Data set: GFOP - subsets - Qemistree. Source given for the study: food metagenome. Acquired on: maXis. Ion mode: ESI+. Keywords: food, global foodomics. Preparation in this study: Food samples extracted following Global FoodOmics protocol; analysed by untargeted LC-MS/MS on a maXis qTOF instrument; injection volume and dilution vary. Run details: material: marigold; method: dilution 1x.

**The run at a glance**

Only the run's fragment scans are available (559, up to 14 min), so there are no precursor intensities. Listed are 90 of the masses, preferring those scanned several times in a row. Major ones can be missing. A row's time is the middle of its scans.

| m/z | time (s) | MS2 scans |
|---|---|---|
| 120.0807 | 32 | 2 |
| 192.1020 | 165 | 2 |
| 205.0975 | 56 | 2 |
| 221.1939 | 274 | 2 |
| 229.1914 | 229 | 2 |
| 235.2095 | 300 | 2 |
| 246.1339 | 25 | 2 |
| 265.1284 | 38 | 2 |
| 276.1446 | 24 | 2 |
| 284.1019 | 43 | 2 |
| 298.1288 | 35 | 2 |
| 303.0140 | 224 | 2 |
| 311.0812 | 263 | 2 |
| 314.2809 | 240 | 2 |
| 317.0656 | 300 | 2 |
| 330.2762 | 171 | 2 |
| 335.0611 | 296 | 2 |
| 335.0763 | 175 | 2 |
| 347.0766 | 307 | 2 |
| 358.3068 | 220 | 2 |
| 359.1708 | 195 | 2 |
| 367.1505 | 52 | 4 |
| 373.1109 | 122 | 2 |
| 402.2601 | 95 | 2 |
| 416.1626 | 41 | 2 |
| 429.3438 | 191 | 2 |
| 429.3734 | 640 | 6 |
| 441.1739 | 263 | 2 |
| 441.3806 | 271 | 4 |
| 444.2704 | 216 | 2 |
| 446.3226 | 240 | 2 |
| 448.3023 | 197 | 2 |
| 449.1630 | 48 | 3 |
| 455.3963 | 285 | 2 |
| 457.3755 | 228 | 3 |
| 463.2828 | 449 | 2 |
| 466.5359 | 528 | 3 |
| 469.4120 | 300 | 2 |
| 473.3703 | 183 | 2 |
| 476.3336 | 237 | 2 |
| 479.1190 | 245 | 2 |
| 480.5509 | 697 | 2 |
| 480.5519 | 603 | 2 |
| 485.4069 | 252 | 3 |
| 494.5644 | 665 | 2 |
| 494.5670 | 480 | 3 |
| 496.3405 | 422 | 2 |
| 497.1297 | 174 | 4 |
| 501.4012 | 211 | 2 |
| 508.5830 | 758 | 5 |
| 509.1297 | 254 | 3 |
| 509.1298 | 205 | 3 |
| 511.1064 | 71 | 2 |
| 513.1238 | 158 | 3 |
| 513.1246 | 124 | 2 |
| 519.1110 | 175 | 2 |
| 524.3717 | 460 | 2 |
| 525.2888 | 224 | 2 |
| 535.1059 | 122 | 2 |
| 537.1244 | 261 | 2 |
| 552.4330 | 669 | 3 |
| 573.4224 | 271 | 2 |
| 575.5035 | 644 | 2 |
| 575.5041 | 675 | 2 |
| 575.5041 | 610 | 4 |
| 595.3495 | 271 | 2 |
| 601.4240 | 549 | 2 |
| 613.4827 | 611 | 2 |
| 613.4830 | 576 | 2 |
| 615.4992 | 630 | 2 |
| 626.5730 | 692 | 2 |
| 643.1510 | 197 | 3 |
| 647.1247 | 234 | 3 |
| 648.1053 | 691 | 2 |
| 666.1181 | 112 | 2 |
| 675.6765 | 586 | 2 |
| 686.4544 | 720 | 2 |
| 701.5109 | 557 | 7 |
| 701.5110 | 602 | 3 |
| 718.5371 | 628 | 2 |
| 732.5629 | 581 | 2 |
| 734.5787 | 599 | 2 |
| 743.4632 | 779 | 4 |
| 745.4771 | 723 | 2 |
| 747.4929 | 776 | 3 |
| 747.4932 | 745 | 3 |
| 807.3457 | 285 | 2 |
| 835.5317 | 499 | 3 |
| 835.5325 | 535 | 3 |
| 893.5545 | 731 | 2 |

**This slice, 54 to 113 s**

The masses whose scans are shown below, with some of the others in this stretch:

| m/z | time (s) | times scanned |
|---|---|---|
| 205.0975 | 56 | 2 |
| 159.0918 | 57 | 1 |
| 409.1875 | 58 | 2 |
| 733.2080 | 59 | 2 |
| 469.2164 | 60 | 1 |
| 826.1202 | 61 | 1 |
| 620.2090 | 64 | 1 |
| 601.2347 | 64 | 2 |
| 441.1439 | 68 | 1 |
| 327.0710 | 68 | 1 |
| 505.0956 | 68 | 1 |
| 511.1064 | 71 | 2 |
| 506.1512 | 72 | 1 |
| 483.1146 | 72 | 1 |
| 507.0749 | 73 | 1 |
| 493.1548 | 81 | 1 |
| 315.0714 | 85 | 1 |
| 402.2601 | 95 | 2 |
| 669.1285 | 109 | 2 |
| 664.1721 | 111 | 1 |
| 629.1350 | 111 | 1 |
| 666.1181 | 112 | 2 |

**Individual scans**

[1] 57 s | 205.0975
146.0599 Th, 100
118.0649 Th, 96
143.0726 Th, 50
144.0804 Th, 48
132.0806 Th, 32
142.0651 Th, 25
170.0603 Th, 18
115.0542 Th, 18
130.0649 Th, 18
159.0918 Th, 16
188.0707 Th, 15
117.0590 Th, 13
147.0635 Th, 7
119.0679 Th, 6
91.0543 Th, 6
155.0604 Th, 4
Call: Neutral formula C11H12N2O2 ([M+H]+); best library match Tryptophan, SMILES NC(Cc1c[nH]c2ccccc12)C(=O)O.
Peak formulas, by exact mass: 91.0543 C7H7+; 115.0542 C9H7+ (loss of C2H6N2O2); 118.0649 C8H8N+ from *c1c[nH]c2ccccc12; 130.0649 C9H8N+ indolylmethyl (quinolinium); 132.0806 C9H10N+ from *Cc1c[nH]c2ccccc12; 142.0651 C10H8N+ (loss of CH5NO2); 143.0726 C10H9N+•; 144.0804 C10H10N+ (loss of CH3NO2); 146.0599 C9H8NO+ (loss of C2H5NO); 159.0918 C10H11N2+ tryptophan immonium; 170.0603 C11H8NO+ (loss of H2O + NH3); 188.0707 C11H10NO2+ (loss of NH3)

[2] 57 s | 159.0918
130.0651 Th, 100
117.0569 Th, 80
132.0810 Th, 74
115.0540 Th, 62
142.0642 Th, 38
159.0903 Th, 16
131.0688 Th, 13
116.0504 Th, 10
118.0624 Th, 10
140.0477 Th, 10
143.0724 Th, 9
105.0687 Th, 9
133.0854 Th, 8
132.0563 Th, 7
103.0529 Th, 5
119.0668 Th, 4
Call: C10H11N2+; most likely C10H10N2 as [M+H]+. No structure assigned.
Structure candidates for C10H10N2 [M+H]+, most likely first: 1,2,3,4-tetrahydropyrrolo[2,3-b]indole, c1ccc2c3c([nH]c2c1)NCC3, p=0.39; 3-(aziridin-2-yl)-1H-indole, c1ccc2c(C3CN3)c[nH]c2c1, p=0.10; 2-(1H-indol-3-yl)ethanimine, N=CCc1c[nH]c2ccccc12, p=0.06; none of these, p=0.45
Peak formulas, by exact mass: 115.0540 C9H7+ (loss of CH4N2); 116.0504 C8H6N+ (loss of C2H5N); 117.0569 C8H7N+•; 130.0651 C9H8N+ (loss of CH3N); 132.0810 C9H10N+ (loss of HCN); 142.0642 C10H8N+ (loss of NH3); 159.0903 C10H11N2+ precursor

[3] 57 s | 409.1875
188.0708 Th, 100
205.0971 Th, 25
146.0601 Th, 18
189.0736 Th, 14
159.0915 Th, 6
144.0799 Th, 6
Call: Comes out with scan 1, and the two masses fit one molecule, C11H12N2O2, as [M+H]+ there and [2M+H]+ here. That would make the ion C22H25N4O4+.
Peak formulas, by exact mass: 144.0799 C10H10N+; 146.0601 C9H8NO+; 159.0915 C10H11N2+; 188.0708 C11H10NO2+; 205.0971 C11H13N2O2+

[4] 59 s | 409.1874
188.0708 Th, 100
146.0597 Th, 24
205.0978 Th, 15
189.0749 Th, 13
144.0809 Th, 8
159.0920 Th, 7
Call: Comes out with scan 1, and the two masses fit one molecule, C11H12N2O2, as [M+H]+ there and [2M+H]+ here. That would make the ion C22H25N4O4+.
Peak formulas, by exact mass: 144.0809 C10H10N+; 146.0597 C9H8NO+; 159.0920 C10H11N2+; 188.0708 C11H10NO2+; 205.0978 C11H13N2O2+

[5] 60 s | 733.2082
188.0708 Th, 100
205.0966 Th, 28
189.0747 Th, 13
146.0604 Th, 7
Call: Ion C26H34FN8O16+; neutral C26H33FN8O16, RDBE 14; structure open.
Peak formulas, by exact mass: 205.0966 C11H13N2O2+

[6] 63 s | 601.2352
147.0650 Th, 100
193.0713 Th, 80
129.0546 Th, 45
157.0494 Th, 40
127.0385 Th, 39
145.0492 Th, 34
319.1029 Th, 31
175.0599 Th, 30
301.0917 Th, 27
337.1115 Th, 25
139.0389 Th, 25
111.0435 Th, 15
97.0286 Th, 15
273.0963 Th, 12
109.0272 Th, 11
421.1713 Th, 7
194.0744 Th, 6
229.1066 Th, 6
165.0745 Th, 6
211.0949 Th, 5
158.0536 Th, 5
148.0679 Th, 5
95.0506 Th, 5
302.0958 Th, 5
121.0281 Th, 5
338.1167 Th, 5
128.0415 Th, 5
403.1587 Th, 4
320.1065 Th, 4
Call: Ion formula C24H41O17+; adduct and structure open.
Peak formulas, by exact mass: 97.0286 C5H5O2+; 111.0435 C6H7O2+; 121.0281 C7H5O2+; 127.0385 C6H7O3+; 129.0546 C6H9O3+; 139.0389 C7H7O3+; 145.0492 C6H9O4+; 147.0650 C6H11O4+; 157.0494 C7H9O4+; 175.0599 C7H11O5+; 193.0713 C7H13O6+; 229.1066 C11H17O5+; 273.0963 C12H17O7+; 301.0917 C13H17O8+; 319.1029 C13H19O9+; 403.1587 C18H27O10+; 421.1713 C18H29O11+

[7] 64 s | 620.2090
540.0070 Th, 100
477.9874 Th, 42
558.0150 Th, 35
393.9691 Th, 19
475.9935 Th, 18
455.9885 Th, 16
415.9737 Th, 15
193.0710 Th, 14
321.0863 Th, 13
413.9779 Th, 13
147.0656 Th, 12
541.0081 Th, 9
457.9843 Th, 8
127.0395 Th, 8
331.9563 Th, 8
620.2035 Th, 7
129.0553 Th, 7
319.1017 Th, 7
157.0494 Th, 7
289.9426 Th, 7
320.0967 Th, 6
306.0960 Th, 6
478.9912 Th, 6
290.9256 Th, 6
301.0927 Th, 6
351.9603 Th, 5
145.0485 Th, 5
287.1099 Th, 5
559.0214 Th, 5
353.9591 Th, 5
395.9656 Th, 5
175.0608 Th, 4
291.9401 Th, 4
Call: By mass alone: 157.0494 C7H9O4+, 147.0656 C6H11O4+. No confident formula. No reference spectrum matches.

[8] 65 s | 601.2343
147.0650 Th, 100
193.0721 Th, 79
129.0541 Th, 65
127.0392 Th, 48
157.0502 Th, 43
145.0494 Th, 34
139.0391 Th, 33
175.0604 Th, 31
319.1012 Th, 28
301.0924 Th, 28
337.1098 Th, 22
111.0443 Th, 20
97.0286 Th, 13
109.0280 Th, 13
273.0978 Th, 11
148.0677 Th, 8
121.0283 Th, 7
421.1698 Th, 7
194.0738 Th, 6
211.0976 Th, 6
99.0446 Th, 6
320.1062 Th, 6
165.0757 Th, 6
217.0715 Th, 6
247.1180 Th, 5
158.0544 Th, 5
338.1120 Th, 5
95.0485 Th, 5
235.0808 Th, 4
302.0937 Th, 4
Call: Ion formula C24H41O17+; adduct and structure open.
Peak formulas, by exact mass: 95.0485 C6H7O+; 97.0286 C5H5O2+; 99.0446 C5H7O2+; 109.0280 C6H5O2+; 111.0443 C6H7O2+; 121.0283 C7H5O2+; 127.0392 C6H7O3+; 129.0541 C6H9O3+; 139.0391 C7H7O3+; 145.0494 C6H9O4+; 147.0650 C6H11O4+; 157.0502 C7H9O4+; 165.0757 C6H13O5+; 175.0604 C7H11O5+; 235.0808 C9H15O7+; 247.1180 C11H19O6+; 301.0924 C13H17O8+; 319.1012 C13H19O9+; 421.1698 C18H29O11+

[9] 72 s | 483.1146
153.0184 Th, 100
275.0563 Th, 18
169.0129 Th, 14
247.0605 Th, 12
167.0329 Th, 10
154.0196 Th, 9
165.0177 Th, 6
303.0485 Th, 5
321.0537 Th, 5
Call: By mass alone: 165.0177 C8H5O4+. No confident formula. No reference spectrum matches.

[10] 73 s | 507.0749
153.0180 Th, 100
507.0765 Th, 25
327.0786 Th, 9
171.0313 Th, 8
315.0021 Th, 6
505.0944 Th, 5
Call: Best ion formula, uncertain: C20H20NaO14+.
Peak formulas, by exact mass: 153.0180 C7H5O4+; 507.0765 C20H20NaO14+ precursor

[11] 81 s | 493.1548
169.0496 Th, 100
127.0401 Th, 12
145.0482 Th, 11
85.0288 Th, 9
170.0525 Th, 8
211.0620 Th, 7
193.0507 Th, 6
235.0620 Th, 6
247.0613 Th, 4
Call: Best ion formula, uncertain: C20H29O14+.
Peak formulas, by exact mass: 85.0288 C4H5O2+; 169.0496 C8H9O4+

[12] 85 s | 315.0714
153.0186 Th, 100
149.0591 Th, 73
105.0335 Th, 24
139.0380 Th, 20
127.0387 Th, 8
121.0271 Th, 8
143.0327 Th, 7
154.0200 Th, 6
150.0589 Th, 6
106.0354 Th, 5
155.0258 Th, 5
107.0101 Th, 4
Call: Ion formula C13H15O9+; adduct and structure open.
Peak formulas, by exact mass: 105.0335 C7H5O+; 127.0387 C6H7O3+; 139.0380 C7H7O3+; 149.0591 C9H9O2+; 153.0186 C7H5O4+

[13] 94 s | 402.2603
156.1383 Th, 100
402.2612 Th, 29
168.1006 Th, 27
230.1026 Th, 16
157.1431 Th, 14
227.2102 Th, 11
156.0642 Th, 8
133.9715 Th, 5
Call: By mass alone: 156.1383 C9H18NO+. Candidate ion formulas, none certain: C19H36N3O6+ 0.14. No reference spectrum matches.

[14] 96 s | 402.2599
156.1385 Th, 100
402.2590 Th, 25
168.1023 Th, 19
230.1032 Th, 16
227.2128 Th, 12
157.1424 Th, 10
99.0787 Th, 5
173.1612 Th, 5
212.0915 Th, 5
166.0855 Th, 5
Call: By mass alone: 168.1023 C9H14NO2+, 156.1385 C9H18NO+. No confident formula. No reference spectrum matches.

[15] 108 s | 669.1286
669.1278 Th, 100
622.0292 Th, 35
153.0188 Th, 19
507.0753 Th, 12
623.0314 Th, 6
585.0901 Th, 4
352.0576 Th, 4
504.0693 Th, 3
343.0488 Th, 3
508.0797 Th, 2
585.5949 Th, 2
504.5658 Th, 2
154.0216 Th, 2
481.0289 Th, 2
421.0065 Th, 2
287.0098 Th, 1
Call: C26H30NaO19+; most likely C26H30O19 as [M+Na]+. No structure assigned.

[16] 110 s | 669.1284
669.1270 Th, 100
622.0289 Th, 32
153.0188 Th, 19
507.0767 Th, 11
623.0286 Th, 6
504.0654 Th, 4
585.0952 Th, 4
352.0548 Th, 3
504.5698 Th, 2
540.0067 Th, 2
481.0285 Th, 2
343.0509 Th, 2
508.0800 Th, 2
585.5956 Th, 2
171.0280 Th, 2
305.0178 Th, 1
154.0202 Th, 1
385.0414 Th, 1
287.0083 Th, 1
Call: C26H30NaO19+; most likely C26H30O19 as [M+Na]+. No structure assigned.

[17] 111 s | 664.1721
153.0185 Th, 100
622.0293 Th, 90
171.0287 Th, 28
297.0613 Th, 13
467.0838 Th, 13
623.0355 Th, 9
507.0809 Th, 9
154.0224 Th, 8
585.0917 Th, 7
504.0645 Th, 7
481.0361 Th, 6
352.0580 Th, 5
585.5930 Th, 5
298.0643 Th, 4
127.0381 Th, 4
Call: Elutes with scan 15, and together they fit one molecule, C26H30O19, as [M+Na]+ there and [M+NH4]+ here. The ion is then C26H34NO19+.
Peak formulas, by exact mass: 127.0381 C6H7O3+; 153.0185 C7H5O4+; 171.0287 C7H7O5+; 297.0613 C13H13O8+; 467.0838 C23H17NO10+•; 507.0809 C15H23O19+

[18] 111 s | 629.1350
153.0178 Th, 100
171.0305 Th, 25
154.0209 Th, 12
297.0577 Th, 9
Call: C26H29O18+; most likely C26H28O18 as [M+H]+. No structure assigned.
Peak formulas, by exact mass: 153.0178 C7H5O4+

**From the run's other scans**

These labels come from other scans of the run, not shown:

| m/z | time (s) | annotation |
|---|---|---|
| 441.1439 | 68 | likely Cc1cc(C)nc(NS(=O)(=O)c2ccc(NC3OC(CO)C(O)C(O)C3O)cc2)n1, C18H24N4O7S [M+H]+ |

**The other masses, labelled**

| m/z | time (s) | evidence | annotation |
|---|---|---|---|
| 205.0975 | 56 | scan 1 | putatively Tryptophan, C11H12N2O2 [M+H]+ |
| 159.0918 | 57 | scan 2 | probably C10H10N2 [M+H]+ |
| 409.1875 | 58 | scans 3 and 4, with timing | probably [2M+H]+ of the molecule that gives 205.0975 (putatively Tryptophan) |
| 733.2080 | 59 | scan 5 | C26H34FN8O16+ |
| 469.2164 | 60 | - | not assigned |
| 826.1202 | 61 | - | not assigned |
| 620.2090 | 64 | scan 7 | not assigned |
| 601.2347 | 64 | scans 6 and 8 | C24H41O17+ |
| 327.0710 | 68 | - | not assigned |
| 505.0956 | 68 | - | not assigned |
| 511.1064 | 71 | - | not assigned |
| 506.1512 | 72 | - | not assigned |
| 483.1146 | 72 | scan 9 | not assigned |
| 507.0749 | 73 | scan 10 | tentatively C20H20NaO14+ |
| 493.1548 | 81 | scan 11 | tentatively C20H29O14+ |
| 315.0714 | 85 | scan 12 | C13H15O9+ |
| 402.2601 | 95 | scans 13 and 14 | not assigned |
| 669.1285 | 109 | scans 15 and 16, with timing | probably [M+Na]+ of the molecule that gives 664.1721 (C26H30O19) |
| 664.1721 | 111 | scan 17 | probably C26H30O19 [M+NH4]+ |
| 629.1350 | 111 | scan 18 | probably C26H28O18 [M+H]+ |
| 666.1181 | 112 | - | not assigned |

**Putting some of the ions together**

- At 56 s, 2 masses probably come from one molecule, putatively Tryptophan (C11H12N2O2): 205.0975 [M+H]+ and 409.1875 [2M+H]+.
- At 111 s, 2 masses probably come from one molecule, C26H30O19: 664.1721 [M+NH4]+ and 669.1285 [M+Na]+.